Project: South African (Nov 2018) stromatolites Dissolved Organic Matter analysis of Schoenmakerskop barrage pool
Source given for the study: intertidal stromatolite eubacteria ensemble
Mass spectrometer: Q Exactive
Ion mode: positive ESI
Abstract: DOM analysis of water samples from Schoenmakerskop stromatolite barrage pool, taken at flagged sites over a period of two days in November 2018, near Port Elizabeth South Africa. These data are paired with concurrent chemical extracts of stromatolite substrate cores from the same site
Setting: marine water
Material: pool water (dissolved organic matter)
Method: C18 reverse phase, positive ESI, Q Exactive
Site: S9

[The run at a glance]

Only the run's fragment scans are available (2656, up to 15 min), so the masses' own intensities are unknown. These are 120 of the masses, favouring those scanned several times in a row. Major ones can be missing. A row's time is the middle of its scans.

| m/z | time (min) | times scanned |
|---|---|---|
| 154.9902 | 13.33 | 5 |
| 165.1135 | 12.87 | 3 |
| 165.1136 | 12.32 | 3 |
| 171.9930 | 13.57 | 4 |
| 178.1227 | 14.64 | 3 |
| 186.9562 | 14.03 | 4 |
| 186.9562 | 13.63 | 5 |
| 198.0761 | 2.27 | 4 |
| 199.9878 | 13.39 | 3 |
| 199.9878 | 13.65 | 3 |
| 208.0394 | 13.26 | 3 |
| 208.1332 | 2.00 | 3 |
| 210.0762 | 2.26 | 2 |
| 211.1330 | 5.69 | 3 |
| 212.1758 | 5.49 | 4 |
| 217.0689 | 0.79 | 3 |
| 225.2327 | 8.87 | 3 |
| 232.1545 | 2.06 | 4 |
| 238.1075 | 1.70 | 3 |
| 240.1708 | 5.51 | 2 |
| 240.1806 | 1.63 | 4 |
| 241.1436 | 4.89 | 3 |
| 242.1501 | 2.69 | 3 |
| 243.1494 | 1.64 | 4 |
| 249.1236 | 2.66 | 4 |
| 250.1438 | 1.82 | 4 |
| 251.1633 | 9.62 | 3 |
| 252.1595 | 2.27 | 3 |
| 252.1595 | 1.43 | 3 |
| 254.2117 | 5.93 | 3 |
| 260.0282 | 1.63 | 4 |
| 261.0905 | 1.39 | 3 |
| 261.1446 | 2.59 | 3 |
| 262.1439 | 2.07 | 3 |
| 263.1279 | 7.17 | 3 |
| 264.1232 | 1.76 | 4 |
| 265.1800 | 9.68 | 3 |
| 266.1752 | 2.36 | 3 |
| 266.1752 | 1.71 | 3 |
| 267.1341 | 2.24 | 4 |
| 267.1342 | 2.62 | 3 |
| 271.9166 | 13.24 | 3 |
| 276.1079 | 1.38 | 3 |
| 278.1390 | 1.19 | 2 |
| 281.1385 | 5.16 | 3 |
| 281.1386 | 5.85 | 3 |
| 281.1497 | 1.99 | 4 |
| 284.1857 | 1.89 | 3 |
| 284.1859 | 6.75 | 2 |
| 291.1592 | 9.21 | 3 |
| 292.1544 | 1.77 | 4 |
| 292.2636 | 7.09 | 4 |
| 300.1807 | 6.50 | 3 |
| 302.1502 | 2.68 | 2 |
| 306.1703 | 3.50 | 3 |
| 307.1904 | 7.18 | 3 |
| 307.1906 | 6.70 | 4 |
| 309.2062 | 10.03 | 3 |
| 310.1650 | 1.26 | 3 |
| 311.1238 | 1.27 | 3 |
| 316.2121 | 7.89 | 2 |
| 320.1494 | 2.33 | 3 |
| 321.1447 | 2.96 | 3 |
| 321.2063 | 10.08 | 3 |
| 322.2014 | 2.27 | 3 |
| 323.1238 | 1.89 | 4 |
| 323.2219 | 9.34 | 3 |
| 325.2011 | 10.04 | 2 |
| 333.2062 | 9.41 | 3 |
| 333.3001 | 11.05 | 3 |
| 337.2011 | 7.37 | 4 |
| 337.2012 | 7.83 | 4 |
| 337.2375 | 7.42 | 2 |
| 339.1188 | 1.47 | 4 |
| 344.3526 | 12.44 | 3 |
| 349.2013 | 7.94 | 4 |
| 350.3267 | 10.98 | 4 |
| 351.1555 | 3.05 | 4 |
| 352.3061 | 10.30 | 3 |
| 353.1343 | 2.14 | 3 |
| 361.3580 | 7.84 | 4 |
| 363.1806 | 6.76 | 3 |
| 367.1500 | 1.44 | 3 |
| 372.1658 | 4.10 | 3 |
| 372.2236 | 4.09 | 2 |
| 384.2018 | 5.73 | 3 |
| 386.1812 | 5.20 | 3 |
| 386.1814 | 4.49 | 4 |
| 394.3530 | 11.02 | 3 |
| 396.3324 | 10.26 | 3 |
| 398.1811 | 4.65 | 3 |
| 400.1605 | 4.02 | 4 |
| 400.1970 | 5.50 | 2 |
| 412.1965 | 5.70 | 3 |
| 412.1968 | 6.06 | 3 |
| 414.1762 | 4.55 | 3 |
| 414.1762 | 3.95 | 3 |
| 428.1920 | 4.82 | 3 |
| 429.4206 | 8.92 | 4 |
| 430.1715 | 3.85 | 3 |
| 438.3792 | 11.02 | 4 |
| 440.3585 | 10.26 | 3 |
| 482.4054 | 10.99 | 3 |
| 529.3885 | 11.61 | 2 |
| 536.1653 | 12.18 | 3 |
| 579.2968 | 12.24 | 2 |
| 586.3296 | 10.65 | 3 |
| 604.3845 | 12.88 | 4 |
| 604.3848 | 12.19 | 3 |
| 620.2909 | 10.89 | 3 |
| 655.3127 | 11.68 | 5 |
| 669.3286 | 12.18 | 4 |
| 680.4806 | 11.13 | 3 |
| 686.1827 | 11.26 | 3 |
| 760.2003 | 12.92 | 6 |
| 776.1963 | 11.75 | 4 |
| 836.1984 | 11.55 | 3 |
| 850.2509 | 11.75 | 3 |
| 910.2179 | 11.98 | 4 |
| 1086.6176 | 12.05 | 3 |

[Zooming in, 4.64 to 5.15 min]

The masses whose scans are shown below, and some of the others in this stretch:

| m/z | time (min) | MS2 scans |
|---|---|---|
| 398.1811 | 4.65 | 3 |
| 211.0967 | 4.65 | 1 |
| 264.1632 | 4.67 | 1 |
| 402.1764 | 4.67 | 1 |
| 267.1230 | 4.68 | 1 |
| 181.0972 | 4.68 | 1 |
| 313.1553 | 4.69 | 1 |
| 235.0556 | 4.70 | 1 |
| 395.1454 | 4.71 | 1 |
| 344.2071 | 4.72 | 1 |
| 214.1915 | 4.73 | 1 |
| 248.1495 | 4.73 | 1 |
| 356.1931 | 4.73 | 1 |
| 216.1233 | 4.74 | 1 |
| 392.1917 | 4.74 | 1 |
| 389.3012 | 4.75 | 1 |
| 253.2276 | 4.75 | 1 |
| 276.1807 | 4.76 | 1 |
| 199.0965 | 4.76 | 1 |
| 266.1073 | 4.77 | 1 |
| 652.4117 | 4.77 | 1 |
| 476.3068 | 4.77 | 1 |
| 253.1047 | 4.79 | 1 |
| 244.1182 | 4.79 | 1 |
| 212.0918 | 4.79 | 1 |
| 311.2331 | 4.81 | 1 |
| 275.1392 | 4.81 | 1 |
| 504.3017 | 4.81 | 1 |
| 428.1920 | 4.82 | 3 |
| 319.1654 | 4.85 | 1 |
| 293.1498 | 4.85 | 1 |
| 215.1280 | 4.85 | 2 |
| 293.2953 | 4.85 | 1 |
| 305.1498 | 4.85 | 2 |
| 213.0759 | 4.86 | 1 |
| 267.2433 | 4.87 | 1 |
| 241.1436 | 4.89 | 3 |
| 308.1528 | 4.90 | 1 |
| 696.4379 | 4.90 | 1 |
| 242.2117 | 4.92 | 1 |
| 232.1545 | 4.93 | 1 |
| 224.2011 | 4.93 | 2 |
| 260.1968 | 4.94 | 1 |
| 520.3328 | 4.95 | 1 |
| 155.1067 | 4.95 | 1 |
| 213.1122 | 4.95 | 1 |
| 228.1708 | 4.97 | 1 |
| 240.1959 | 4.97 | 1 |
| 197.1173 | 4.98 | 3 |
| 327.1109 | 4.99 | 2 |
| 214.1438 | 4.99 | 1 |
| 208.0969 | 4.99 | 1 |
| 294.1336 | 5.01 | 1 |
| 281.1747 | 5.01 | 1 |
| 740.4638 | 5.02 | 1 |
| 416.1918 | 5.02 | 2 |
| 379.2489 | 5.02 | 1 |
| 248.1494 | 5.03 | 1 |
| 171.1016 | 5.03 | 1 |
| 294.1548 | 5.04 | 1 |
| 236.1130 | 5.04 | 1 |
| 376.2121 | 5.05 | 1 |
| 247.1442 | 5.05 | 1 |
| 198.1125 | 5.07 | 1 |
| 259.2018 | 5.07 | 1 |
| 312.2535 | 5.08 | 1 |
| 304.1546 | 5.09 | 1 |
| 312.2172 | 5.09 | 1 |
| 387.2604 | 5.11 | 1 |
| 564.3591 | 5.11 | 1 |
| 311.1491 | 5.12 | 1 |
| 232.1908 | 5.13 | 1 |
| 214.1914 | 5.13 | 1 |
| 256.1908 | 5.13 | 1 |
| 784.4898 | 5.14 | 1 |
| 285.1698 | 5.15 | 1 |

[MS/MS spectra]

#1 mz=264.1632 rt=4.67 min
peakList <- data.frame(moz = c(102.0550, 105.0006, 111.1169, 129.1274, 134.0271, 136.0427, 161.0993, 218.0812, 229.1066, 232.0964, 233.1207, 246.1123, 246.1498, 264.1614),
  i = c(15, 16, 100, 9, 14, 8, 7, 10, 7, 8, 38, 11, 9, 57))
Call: Ion C12H26NO3S+, likely [M+H]+ of C12H25NO3S; structure open. Estimated probability 0.85. Likely class: Carboxylic acids and derivatives.
Peak formulas, by exact mass:
  264.1614 precursor
  233.1207 C11H21O3S+
  161.0993 C8H17OS+
  136.0427 C4H10NO2S+
  134.0271 C4H8NO2S+
  129.1274 C8H17O+
  111.1169 C8H15+
  105.0006 C3H5O2S+
  102.0550 C4H8NO2+

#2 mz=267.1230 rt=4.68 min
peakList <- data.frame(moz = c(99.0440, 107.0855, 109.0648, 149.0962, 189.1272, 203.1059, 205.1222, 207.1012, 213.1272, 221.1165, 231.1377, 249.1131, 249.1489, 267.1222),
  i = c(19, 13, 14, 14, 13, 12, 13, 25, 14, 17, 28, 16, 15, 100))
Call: The ion is C14H19O5+. Estimated probability 0.97.
Peak formulas, by exact mass:
  267.1222 precursor
  221.1165 C13H17O3+
  207.1012 C12H15O3+
  205.1222 C13H17O2+
  203.1059 C13H15O2+
  189.1272 C13H17O+
  149.0962 C10H13O+
  109.0648 C7H9O+
  107.0855 C8H11+
  99.0440 C5H7O2+

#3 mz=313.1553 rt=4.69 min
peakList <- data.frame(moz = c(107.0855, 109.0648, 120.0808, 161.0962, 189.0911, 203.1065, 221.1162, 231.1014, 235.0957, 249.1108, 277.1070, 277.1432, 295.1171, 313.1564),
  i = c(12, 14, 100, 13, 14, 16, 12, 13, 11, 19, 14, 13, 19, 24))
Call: Ion C18H21N2O3+, likely [M+H]+ of C18H20N2O3; structure open. This scan alone may not settle the call. Estimated probability 0.72.
Ranked candidates for C18H20N2O3 [M+H]+:
  Phe-Phe, NC(Cc1ccccc1)C(=O)NC(Cc1ccccc1)C(=O)O: 0.41
  not listed: 0.59
Peak formulas, by exact mass:
  313.1564 precursor
  231.1014 C14H15O3+
  221.1162 C13H17O3+
  203.1065 C13H15O2+
  189.0911 C12H13O2+
  161.0962 C11H13O+
  120.0808 C8H10N+
  109.0648 C7H9O+
  107.0855 C8H11+

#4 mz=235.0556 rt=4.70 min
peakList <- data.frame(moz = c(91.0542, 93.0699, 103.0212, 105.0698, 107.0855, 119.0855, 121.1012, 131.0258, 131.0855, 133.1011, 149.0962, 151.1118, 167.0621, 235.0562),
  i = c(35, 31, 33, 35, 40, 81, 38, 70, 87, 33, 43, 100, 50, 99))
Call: Best ion formula, uncertain: C10H16ClO2S+. Estimated probability 0.57.
Ranked candidates for C10H15ClO2S [M+H]+:
  O=S1(=O)CC23CCCCC2(CC3)C1Cl: 0.21
  CC1(C)C2CCC1(CS(=O)Cl)C(=O)C2: 0.06
  CC12CCC(CC1=O)C2(C)CS(=O)Cl: 0.04
  not listed: 0.69
Peak formulas, by exact mass:
  235.0562 precursor
  167.0621 C10H12Cl+
  151.1118 C10H15O+
  149.0962 C10H13O+
  133.1011 C10H13+
  131.0855 C10H11+
  131.0258 C6H8ClO+
  121.1012 C9H13+
  119.0855 C9H11+
  107.0855 C8H11+
  105.0698 C8H9+
  103.0212 C4H7OS+
  93.0699 C7H9+
  91.0542 C7H7+

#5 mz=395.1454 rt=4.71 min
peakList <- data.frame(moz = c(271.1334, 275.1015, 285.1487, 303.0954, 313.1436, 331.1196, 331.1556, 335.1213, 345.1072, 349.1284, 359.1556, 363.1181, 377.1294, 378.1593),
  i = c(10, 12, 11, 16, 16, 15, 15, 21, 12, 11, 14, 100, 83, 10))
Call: Mass differences fit CH4O to 363.1181. Formula: undetermined. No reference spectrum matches.

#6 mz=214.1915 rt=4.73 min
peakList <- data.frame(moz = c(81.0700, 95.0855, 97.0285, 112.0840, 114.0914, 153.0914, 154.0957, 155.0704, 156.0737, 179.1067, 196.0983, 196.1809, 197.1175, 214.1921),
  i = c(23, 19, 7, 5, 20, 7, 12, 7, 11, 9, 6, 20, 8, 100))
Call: Best ion formula, uncertain: C11H24N3O+.

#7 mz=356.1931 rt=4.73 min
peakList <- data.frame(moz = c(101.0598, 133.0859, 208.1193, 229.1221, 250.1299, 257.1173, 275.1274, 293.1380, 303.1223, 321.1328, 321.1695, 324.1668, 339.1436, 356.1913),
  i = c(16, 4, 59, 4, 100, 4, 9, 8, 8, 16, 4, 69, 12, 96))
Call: Best ion formula, uncertain: C14H30NO9+. This scan alone may not settle the call.

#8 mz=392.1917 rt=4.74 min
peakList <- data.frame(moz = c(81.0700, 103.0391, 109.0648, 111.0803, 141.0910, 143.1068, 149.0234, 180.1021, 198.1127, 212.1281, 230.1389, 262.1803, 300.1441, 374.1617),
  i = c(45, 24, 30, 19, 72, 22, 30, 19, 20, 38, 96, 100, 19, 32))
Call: Best ion formula, uncertain: C17H30NO9+. Estimated probability 0.89.
Peak formulas, by exact mass:
  300.1441 C14H22NO6+
  262.1803 C16H24NO2+
  230.1389 C11H20NO4+
  212.1281 C11H18NO3+
  198.1127 C10H16NO3+
  180.1021 C10H14NO2+
  149.0234 C8H5O3+
  143.1068 C8H15O2+
  141.0910 C8H13O2+
  111.0803 C7H11O+
  109.0648 C7H9O+
  103.0391 C4H7O3+
  81.0700 C6H9+

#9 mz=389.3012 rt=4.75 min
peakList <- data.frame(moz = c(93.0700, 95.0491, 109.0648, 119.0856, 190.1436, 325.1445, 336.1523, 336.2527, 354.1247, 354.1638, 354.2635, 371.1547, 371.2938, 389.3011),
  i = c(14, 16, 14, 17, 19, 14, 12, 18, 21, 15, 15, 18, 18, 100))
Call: Ion C20H41N2O5+, likely [M+H]+ of C20H40N2O5; structure open. This scan alone may not settle the call. Estimated probability 0.78.
Peak formulas, by exact mass:
  389.3011 precursor
  354.2635 C20H36NO4+
  336.2527 C20H34NO3+
  190.1436 C9H20NO3+
  119.0856 C9H11+
  109.0648 C7H9O+
  95.0491 C6H7O+
  93.0700 C7H9+

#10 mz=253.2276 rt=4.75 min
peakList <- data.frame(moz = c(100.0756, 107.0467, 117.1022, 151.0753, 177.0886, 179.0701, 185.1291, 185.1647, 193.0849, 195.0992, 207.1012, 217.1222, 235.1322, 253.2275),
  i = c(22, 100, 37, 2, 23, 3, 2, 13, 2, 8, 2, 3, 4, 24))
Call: Best ion formula, uncertain: C15H29N2O+. This spectrum alone may not be enough to confirm it. Some main peaks are unassigned, so the spectrum may be mixed.

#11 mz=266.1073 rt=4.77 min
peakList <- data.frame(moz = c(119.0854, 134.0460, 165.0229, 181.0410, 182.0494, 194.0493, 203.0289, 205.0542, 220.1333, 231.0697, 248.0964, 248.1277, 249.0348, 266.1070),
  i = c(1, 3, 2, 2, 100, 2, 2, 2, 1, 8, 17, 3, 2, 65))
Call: [M+H]+ of C11H15N5OS, probably CSc1nc(NCC=C(C)CO)c2[nH]cnc2n1. Estimated probability 0.80. Likely class: Imidazopyrimidines.
Ranked candidates for C11H15N5OS [M+H]+:
  CSc1nc(NCC=C(C)CO)c2[nH]cnc2n1: 0.80
  not listed: 0.20
Peak formulas, by exact mass:
  266.1070 precursor
  248.0964 C11H14N5S+
  231.0697 C11H11N4S+
  182.0494 C6H8N5S+

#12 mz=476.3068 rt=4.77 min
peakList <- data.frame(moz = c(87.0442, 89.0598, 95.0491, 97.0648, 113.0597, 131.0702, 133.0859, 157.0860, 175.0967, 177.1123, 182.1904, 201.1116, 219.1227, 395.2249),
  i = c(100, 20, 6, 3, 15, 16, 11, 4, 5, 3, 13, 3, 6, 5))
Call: [M+NH4]+ of C20H42O11, probably decaethylene glycol, OCCOCCOCCOCCOCCOCCOCCOCCOCCOCCO. Estimated probability 0.72. Likely class: Organooxygen compounds.
Ranked candidates for C20H42O11 [M+NH4]+:
  decaethylene glycol, OCCOCCOCCOCCOCCOCCOCCOCCOCCOCCO: 0.72
  COC(COCCOCCOCCOCCOCCOCCOCCOCCO)OC: 0.03
  not listed: 0.25
Peak formulas, by exact mass:
  219.1227 C10H19O5+
  182.1904 C12H24N+
  175.0967 C8H15O4+
  133.0859 C6H13O3+
  131.0702 C6H11O3+
  113.0597 C6H9O2+
  95.0491 C6H7O+
  89.0598 C4H9O2+
  87.0442 C4H7O2+

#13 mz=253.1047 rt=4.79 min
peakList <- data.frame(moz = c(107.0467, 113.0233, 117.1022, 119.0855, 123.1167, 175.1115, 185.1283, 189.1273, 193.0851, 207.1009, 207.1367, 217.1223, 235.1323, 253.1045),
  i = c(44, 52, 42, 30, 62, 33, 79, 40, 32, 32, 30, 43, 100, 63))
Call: Ion C11H18NaO5+, likely [M+Na]+ of C11H18O5; structure open. Another ion of the same compound would help confirm this. Estimated probability 0.88.
Peak formulas, by exact mass:
  253.1045 precursor
  193.0851 C11H13O3+
  123.1167 C9H15+
  119.0855 C9H11+
  113.0233 C5H5O3+
  107.0467 C5H8NaO+

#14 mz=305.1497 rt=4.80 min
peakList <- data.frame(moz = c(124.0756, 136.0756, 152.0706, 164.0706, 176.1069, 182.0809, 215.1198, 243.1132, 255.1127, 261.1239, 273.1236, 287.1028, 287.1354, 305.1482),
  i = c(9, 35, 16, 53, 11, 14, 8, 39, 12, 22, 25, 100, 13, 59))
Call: The ion is C16H21N2O4+. Estimated probability 0.99.
Peak formulas, by exact mass:
  305.1482 precursor
  273.1236 C15H17N2O3+
  261.1239 C14H17N2O3+
  255.1127 C15H15N2O2+
  243.1132 C14H15N2O2+
  182.0809 C9H12NO3+
  176.1069 C11H14NO+
  164.0706 C9H10NO2+
  152.0706 C8H10NO2+
  136.0756 C8H10NO+
  124.0756 C7H10NO+

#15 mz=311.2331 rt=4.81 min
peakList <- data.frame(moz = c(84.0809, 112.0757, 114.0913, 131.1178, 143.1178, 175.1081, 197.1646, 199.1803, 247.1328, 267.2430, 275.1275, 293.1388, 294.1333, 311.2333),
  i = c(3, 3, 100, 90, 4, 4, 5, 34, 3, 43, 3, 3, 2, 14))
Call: Mass differences fit CO2 to 267.2430. Ranked ion formulas (unconfirmed): C17H31N2O3+ 0.55. If C17H31N2O3+: peaks explained: 267.2430 C16H31N2O+, 199.1803 C11H23N2O+, 197.1646 C11H21N2O+, 175.1081 C7H15N2O3+, 143.1178 C7H15N2O+, 131.1178 C6H15N2O+, 114.0913 C6H12NO+. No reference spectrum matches.

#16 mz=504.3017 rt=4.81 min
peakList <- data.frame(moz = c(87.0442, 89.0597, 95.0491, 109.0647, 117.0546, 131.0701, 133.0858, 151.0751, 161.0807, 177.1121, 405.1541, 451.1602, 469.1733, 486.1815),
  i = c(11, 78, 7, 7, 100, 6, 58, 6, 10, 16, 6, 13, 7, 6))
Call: [M+NH4]+ of C21H42O12; a weak lead is COC(=O)COCCOCCOCCOCCOCCOCCOCCOCCOCCO or something close to it. Estimated probability 0.51. Likely class: Carboxylic acids and derivatives.
Ranked candidates for C21H42O12 [M+NH4]+:
  COC(=O)COCCOCCOCCOCCOCCOCCOCCOCCOCCO: 0.30
  not listed: 0.70
Peak formulas, by exact mass:
  177.1121 C8H17O4+
  161.0807 C7H13O4+
  151.0751 C9H11O2+
  133.0858 C6H13O3+
  131.0701 C6H11O3+
  117.0546 C5H9O3+
  109.0647 C7H9O+
  95.0491 C6H7O+
  89.0597 C4H9O2+
  87.0442 C4H7O2+

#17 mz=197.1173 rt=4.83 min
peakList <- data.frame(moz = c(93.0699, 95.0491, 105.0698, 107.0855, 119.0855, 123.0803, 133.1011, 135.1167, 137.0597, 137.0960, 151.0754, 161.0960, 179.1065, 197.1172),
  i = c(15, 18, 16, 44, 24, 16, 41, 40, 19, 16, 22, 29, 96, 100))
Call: Likely Loliolide, CC1(C)CC(O)CC2(C)OC(=O)C=C12 or a close isomer (C11H16O3, [M+H]+). Estimated probability 0.78. Likely class: Benzofurans.
Ranked candidates for C11H16O3 [M+H]+:
  Loliolide, CC1(C)CC(O)CC2(C)OC(=O)C=C12: 0.41
  not listed: 0.59
Peak formulas, by exact mass:
  197.1172 precursor
  179.1065 C11H15O2+
  161.0960 C11H13O+
  151.0754 C9H11O2+
  137.0960 C9H13O+
  137.0597 C8H9O2+
  135.1167 C10H15+
  133.1011 C10H13+
  123.0803 C8H11O+
  119.0855 C9H11+
  107.0855 C8H11+
  105.0698 C8H9+
  95.0491 C6H7O+
  93.0699 C7H9+

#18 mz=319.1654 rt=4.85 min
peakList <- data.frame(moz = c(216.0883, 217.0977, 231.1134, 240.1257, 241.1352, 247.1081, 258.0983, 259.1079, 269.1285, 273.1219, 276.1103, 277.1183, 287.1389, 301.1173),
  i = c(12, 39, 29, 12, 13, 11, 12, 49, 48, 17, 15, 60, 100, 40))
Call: Best ion formula, uncertain: C17H23N2O4+. This scan alone may not settle the call. Estimated probability 0.77.
Peak formulas, by exact mass:
  287.1389 C16H19N2O3+
  277.1183 C14H17N2O4+
  276.1103 C14H16N2O4+•
  269.1285 C16H17N2O2+
  259.1079 C14H15N2O3+
  247.1081 C13H15N2O3+
  240.1257 C15H16N2O+•
  231.1134 C13H15N2O2+
  217.0977 C12H13N2O2+
  216.0883 C12H12N2O2+•

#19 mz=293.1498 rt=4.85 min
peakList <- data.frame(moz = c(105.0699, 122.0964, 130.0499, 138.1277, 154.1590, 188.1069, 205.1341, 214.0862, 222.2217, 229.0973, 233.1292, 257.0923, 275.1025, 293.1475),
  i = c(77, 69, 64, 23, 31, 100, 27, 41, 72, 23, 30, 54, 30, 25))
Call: Tentatively 2-acetamido-5-oxo-5-(2-phenylethylamino)pentanoic acid, CC(=O)NC(CCC(=O)NCCc1ccccc1)C(=O)O (C15H20N2O4, [M+H]+). Estimated probability 0.65. Likely class: Carboxylic acids and derivatives.
Ranked candidates for C15H20N2O4 [M+H]+:
  2-acetamido-5-oxo-5-(2-phenylethylamino)pentanoic acid, CC(=O)NC(CCC(=O)NCCc1ccccc1)C(=O)O: 0.65
  not listed: 0.35
Peak formulas, by exact mass:
  293.1475 precursor
  233.1292 C13H17N2O2+
  229.0973 C13H13N2O2+
  214.0862 C13H12NO2+
  205.1341 C12H17N2O+
  188.1069 C12H14NO+
  138.1277 C9H16N+
  130.0499 C5H8NO3+
  122.0964 C8H12N+
  105.0699 C8H9+

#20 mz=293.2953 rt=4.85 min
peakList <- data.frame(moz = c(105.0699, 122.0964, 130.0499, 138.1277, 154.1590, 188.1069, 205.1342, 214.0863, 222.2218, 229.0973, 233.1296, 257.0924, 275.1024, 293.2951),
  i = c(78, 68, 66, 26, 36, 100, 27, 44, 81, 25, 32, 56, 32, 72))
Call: The ion is C19H37N2+. This scan alone may not settle the call. Some main peaks are unassigned, so the spectrum may be mixed.

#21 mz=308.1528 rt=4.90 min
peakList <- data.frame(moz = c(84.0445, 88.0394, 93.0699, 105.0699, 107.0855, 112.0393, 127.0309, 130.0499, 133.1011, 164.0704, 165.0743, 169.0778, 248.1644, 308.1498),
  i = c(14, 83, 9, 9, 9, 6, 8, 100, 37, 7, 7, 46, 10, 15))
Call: Small ions: 133.1011 C10H13+, 130.0499 C5H8NO3+, 107.0855 C8H11+, 105.0699 C8H9+, 93.0699 C7H9+, 88.0394 C3H6NO2+, 84.0445 C4H6NO+. Formula: undetermined. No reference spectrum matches.

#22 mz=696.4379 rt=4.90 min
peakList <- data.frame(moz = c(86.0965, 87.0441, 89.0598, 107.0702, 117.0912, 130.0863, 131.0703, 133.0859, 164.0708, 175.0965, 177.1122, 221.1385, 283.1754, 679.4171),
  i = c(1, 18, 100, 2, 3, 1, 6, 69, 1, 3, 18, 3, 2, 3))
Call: [M+NH4]+ of C30H62O16, probably HO-PEG15-OH, OCCOCCOCCOCCOCCOCCOCCOCCOCCOCCOCCOCCOCCOCCOCCO. Estimated probability 0.89. Likely class: Organooxygen compounds.
Ranked candidates for C30H62O16 [M+NH4]+:
  HO-PEG15-OH, OCCOCCOCCOCCOCCOCCOCCOCCOCCOCCOCCOCCOCCOCCOCCO: 0.89
  not listed: 0.11
Peak formulas, by exact mass:
  177.1122 C8H17O4+
  133.0859 C6H13O3+
  131.0703 C6H11O3+
  89.0598 C4H9O2+
  87.0441 C4H7O2+

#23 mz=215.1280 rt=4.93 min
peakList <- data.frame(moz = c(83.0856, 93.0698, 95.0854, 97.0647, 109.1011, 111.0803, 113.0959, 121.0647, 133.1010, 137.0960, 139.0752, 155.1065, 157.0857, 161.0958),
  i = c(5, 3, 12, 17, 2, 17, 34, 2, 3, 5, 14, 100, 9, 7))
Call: Tentatively 8,10-dioxoundecanoic acid, CC(=O)CC(=O)CCCCCCC(=O)O (C11H18O4, [M+H]+). Estimated probability 0.60. Likely class: Keto acids and derivatives.
Ranked candidates for C11H18O4 [M+H]+:
  8,10-dioxoundecanoic acid, CC(=O)CC(=O)CCCCCCC(=O)O: 0.60
  6,8-dioxononyl acetate, CC(=O)CC(=O)CCCCCOC(C)=O: 0.03
  not listed: 0.37
Peak formulas, by exact mass:
  161.0958 C11H13O+
  157.0857 C8H13O3+
  155.1065 C9H15O2+
  139.0752 C8H11O2+
  137.0960 C9H13O+
  113.0959 C7H13O+
  111.0803 C7H11O+
  97.0647 C6H9O+
  95.0854 C7H11+
  83.0856 C6H11+

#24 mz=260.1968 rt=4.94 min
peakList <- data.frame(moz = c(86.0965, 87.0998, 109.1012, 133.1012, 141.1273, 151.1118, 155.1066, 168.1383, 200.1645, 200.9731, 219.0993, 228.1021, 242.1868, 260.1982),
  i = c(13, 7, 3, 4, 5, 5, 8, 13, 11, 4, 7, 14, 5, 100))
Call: Mass differences fit H2O to 242.1868. Small ions: 168.1383 C10H18NO+, 155.1066 C9H15O2+, 151.1118 C10H15O+, 141.1273 C9H17O+, 109.1012 C8H13+, 86.0965 C5H12N+. Commonly read as 86.0965 (leucine or isoleucine immonium), though other structures fit. Formula: undetermined. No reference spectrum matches.

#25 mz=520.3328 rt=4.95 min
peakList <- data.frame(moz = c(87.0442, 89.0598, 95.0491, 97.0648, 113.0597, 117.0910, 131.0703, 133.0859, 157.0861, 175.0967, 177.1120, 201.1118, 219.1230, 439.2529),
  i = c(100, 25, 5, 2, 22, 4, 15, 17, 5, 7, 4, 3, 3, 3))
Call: [M+NH4]+ of C22H46O12, probably undecaethylene glycol, OCCOCCOCCOCCOCCOCCOCCOCCOCCOCCOCCO. Estimated probability 0.71. Likely class: Organooxygen compounds.
Ranked candidates for C22H46O12 [M+NH4]+:
  undecaethylene glycol, OCCOCCOCCOCCOCCOCCOCCOCCOCCOCCOCCO: 0.71
  not listed: 0.29
Peak formulas, by exact mass:
  175.0967 C8H15O4+
  157.0861 C8H13O3+
  133.0859 C6H13O3+
  131.0703 C6H11O3+
  113.0597 C6H9O2+
  95.0491 C6H7O+
  89.0598 C4H9O2+
  87.0442 C4H7O2+

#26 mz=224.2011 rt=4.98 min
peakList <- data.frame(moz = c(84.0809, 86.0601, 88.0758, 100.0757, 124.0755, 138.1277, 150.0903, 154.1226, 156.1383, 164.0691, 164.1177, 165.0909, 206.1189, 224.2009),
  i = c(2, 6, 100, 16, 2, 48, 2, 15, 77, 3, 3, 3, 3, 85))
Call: Ion C14H26NO+, likely [M+H]+ of C14H25NO; structure open. Estimated probability 0.85.
Peak formulas, by exact mass:
  224.2009 precursor
  156.1383 C9H18NO+
  154.1226 C9H16NO+
  138.1277 C9H16N+
  100.0757 C5H10NO+
  88.0758 C4H10NO+
  86.0601 C4H8NO+

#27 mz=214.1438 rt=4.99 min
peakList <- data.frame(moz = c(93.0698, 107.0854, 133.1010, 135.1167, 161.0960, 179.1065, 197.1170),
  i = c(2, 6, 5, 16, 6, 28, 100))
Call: [M+NH4]+ of C11H16O3, probably Loliolide, CC1(C)CC(O)CC2(C)OC(=O)C=C12. Estimated probability 0.77.
Ranked candidates for C11H16O3 [M+NH4]+:
  Loliolide, CC1(C)CC(O)CC2(C)OC(=O)C=C12: 0.77
  8-hydroxy-5,5-dimethyl-4-oxatricyclo[5.2.1.02,6]decan-3-one, CC1(C)OC(=O)C2C3CC(O)C(C3)C21: 0.07
  not listed: 0.16
Peak formulas, by exact mass:
  197.1170 C11H17O3+
  179.1065 C11H15O2+
  161.0960 C11H13O+
  135.1167 C10H15+
  133.1010 C10H13+
  107.0854 C8H11+

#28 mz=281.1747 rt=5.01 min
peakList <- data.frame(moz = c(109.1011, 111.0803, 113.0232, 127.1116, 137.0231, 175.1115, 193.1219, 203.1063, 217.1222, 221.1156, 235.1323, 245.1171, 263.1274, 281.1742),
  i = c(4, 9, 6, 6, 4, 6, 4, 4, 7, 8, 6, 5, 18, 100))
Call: Best ion formula, uncertain: C16H25O4+. Estimated probability 0.52.
Peak formulas, by exact mass:
  281.1742 precursor
  235.1323 C14H19O3+
  217.1222 C14H17O2+
  203.1063 C13H15O2+
  193.1219 C12H17O2+
  175.1115 C12H15O+
  137.0231 C7H5O3+
  127.1116 C8H15O+
  113.0232 C5H5O3+
  111.0803 C7H11O+
  109.1011 C8H13+

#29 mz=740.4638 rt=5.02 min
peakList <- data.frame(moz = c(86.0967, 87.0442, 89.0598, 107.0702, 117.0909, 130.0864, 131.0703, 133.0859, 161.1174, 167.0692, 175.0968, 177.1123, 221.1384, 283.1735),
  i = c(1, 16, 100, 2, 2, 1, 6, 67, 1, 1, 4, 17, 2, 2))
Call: [M+NH4]+ of C32H66O17, probably HO-PEG16-OH, OCCOCCOCCOCCOCCOCCOCCOCCOCCOCCOCCOCCOCCOCCOCCOCCO. Estimated probability 0.83. Likely class: Organooxygen compounds.
Ranked candidates for C32H66O17 [M+NH4]+:
  HO-PEG16-OH, OCCOCCOCCOCCOCCOCCOCCOCCOCCOCCOCCOCCOCCOCCOCCOCCO: 0.83
  not listed: 0.17
Peak formulas, by exact mass:
  177.1123 C8H17O4+
  175.0968 C8H15O4+
  133.0859 C6H13O3+
  131.0703 C6H11O3+
  89.0598 C4H9O2+
  87.0442 C4H7O2+

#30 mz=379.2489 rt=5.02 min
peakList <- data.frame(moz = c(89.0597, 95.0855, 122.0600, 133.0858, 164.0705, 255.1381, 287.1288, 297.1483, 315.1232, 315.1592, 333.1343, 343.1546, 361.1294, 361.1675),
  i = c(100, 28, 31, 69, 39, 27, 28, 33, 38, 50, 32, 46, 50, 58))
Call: Reads as calcium adduct ion (CaC16H39N2O5+). Estimated probability 0.50.

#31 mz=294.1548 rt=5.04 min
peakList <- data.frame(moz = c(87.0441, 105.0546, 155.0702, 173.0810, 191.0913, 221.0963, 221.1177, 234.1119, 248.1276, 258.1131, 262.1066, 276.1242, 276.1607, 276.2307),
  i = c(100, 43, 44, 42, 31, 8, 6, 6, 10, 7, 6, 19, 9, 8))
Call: [M+NH4]+ of C12H20O7; a weak lead is 3R-[3R-(3R-Hydroxybutyryloxy)-butyryloxy)buteric acid, CC(O)CC(=O)OC(C)CC(=O)OC(C)CC(=O)O or something close to it. Estimated probability 0.50.
Ranked candidates for C12H20O7 [M+NH4]+:
  3R-[3R-(3R-Hydroxybutyryloxy)-butyryloxy)buteric acid, CC(O)CC(=O)OC(C)CC(=O)OC(C)CC(=O)O: 0.35
  not listed: 0.65
Peak formulas, by exact mass:
  191.0913 C8H15O5+
  173.0810 C8H13O4+
  155.0702 C8H11O3+
  105.0546 C4H9O3+
  87.0441 C4H7O2+

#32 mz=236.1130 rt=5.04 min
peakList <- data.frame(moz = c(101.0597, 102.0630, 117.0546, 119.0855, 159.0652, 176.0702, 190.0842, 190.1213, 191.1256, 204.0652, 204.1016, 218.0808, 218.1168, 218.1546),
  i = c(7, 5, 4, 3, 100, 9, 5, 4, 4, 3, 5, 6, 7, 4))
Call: [M+NH4]+ of C9H14O6, probably triacetin, CC(=O)OCC(COC(C)=O)OC(C)=O. Estimated probability 0.77.
Ranked candidates for C9H14O6 [M+NH4]+:
  triacetin, CC(=O)OCC(COC(C)=O)OC(C)=O: 0.77
  1,1-diacetyloxypropan-2-yl acetate, CC(=O)OC(C)C(OC(C)=O)OC(C)=O: 0.04
  not listed: 0.19
Peak formulas, by exact mass:
  159.0652 C7H11O4+
  101.0597 C5H9O2+

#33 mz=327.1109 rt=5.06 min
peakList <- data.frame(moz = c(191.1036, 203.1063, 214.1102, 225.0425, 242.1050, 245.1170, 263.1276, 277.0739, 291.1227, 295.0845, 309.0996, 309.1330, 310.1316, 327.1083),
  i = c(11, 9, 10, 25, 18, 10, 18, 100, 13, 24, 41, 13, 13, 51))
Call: Mass differences fit H2O to 309.0996, CH4O to 295.0845. Formula: undetermined. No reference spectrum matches.

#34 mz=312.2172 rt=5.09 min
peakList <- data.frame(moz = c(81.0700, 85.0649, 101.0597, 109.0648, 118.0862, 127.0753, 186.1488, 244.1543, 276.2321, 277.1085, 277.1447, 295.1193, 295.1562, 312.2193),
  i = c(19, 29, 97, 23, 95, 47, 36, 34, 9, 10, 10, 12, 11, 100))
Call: Mass differences fit C5H8 to 244.1543. Ranked ion formulas (unconfirmed): C17H30NO4+ 0.63. If C17H30NO4+: peaks explained: 244.1543 C12H22NO4+, 186.1488 C10H20NO2+, 127.0753 C7H11O2+, 118.0862 C5H12NO2+, 109.0648 C7H9O+, 101.0597 C5H9O2+, 85.0649 C5H9O+, 81.0700 C6H9+. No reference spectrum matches.

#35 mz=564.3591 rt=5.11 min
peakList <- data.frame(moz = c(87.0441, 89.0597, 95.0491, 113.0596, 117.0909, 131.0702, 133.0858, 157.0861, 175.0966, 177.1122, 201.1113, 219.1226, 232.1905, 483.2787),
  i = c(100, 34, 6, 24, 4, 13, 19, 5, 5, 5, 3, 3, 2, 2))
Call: [M+NH4]+ of C24H50O13, probably dodecaethylene glycol, OCCOCCOCCOCCOCCOCCOCCOCCOCCOCCOCCOCCO. Estimated probability 0.86. Likely class: Organooxygen compounds.
Ranked candidates for C24H50O13 [M+NH4]+:
  dodecaethylene glycol, OCCOCCOCCOCCOCCOCCOCCOCCOCCOCCOCCOCCO: 0.86
  not listed: 0.14
Peak formulas, by exact mass:
  177.1122 C8H17O4+
  175.0966 C8H15O4+
  157.0861 C8H13O3+
  133.0858 C6H13O3+
  131.0702 C6H11O3+
  117.0909 C6H13O2+
  113.0596 C6H9O2+
  95.0491 C6H7O+
  89.0597 C4H9O2+
  87.0441 C4H7O2+

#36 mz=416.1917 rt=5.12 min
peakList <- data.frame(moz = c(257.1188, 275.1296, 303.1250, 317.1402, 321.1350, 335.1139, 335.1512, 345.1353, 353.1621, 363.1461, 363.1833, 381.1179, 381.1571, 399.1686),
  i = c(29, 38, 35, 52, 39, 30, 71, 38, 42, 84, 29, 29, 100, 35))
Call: Best ion formula, uncertain: C19H30NO9+. Another ion of the same compound would help confirm this.

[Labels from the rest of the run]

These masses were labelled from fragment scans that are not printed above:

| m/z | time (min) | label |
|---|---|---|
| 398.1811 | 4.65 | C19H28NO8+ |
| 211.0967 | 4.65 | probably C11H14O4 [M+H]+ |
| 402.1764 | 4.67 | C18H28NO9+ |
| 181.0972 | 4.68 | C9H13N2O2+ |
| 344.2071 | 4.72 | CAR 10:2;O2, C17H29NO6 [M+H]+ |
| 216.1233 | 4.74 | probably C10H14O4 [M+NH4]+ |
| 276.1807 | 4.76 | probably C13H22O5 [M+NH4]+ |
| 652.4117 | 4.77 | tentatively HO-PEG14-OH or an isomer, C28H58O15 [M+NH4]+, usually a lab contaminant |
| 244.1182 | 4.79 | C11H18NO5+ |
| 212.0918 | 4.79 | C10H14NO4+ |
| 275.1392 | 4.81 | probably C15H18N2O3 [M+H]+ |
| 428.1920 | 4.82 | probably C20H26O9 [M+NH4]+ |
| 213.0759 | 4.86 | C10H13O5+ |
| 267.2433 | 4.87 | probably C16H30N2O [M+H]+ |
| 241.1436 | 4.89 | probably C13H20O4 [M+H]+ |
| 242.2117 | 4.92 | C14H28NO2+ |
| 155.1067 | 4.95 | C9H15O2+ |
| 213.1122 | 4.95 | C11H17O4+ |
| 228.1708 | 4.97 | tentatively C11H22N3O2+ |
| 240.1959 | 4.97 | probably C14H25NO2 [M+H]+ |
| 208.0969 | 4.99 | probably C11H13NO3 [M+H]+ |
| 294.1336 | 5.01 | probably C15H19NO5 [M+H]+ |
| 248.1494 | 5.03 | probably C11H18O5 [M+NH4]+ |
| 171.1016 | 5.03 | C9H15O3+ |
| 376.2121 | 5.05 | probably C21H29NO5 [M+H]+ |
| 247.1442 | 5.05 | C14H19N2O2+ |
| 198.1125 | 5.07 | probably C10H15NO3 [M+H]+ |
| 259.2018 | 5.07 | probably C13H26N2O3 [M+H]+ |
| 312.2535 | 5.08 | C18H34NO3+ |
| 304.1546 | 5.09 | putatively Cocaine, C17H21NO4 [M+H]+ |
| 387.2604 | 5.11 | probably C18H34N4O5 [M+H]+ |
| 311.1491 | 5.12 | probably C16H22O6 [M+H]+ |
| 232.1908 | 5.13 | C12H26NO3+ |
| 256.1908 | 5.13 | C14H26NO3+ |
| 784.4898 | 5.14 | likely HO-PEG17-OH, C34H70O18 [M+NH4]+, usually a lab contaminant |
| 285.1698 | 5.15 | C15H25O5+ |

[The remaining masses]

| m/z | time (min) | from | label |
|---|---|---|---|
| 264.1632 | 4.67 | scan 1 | probably C12H25NO3S [M+H]+ |
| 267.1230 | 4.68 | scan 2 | C14H19O5+ |
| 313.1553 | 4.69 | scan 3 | probably C18H20N2O3 [M+H]+ |
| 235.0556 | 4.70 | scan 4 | tentatively C10H16ClO2S+ |
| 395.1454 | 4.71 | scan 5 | unassigned |
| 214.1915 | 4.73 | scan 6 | tentatively C11H24N3O+ |
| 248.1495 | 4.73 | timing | probably [M+NH4]+ of the molecule that gives 253.1047 (C11H18O5) |
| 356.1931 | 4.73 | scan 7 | tentatively C14H30NO9+ |
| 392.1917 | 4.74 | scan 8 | tentatively C17H30NO9+ |
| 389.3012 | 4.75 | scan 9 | probably C20H40N2O5 [M+H]+ |
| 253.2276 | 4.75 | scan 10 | tentatively C15H29N2O+ (the spectrum may be mixed) |
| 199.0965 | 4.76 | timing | probably [M+H]+ of the molecule that gives 216.1233 (C10H14O4) |
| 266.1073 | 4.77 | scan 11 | likely CSc1nc(NCC=C(C)CO)c2[nH]cnc2n1, C11H15N5OS [M+H]+ |
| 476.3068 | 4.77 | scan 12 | likely decaethylene glycol, C20H42O11 [M+NH4]+, usually a lab contaminant |
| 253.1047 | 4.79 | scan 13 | probably C11H18O5 [M+Na]+ |
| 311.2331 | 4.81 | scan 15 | unassigned |
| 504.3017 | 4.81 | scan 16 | tentatively COC(=O)COCCOCCOCCOCCOCCOCCOCCOCCOCCO or an isomer, C21H42O12 [M+NH4]+, usually a lab contaminant |
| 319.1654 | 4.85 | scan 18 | tentatively C17H23N2O4+ |
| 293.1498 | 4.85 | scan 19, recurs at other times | tentatively 2-acetamido-5-oxo-5-(2-phenylethylamino)pentanoic acid, C15H20N2O4 [M+H]+ (perhaps background, or a peak's tail) |
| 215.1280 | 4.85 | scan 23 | tentatively 8,10-dioxoundecanoic acid, C11H18O4 [M+H]+ |
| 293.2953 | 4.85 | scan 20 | probably C19H37N2+ (the spectrum may be mixed) |
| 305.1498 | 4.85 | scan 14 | C16H21N2O4+ |
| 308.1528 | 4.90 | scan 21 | unassigned |
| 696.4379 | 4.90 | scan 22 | likely HO-PEG15-OH, C30H62O16 [M+NH4]+, usually a lab contaminant |
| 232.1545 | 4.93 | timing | probably [M+NH4]+ of the molecule that gives 215.1280 (tentatively 8,10-dioxoundecanoic acid) |
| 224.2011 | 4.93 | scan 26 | probably C14H25NO [M+H]+ |
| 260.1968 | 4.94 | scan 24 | unassigned |
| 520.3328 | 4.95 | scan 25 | likely undecaethylene glycol, C22H46O12 [M+NH4]+, usually a lab contaminant |
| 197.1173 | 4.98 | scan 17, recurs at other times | likely Loliolide or an isomer, C11H16O3 [M+H]+ (perhaps background, or a peak's tail) |
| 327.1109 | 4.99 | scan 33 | unassigned |
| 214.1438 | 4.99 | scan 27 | likely Loliolide, C11H16O3 [M+NH4]+ |
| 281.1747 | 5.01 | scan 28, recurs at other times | tentatively C16H25O4+ (perhaps background, or a peak's tail) |
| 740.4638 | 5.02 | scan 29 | likely HO-PEG16-OH, C32H66O17 [M+NH4]+, usually a lab contaminant |
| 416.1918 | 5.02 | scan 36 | tentatively C19H30NO9+ |
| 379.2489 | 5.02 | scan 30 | probably a calcium adduct ion |
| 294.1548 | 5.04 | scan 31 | tentatively 3R-[3R-(3R-Hydroxybutyryloxy)-butyryloxy)buteric acid or an isomer, C12H20O7 [M+NH4]+ |
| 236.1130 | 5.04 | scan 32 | likely triacetin, C9H14O6 [M+NH4]+ |
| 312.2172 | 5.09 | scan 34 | unassigned |
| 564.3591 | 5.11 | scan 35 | likely dodecaethylene glycol, C24H50O13 [M+NH4]+, usually a lab contaminant |
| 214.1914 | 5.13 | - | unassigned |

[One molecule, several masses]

- At 4.74 min, 2 masses probably come from one molecule, C10H14O4: 216.1233 [M+NH4]+ and 199.0965 [M+H]+.
- At 4.79 min, 2 masses probably come from one molecule, C11H18O5: 253.1047 [M+Na]+ and 248.1495 [M+NH4]+.
- At 4.85 min, 2 masses probably come from one molecule, tentatively 8,10-dioxoundecanoic acid (C11H18O4): 215.1280 [M+H]+ and 232.1545 [M+NH4]+.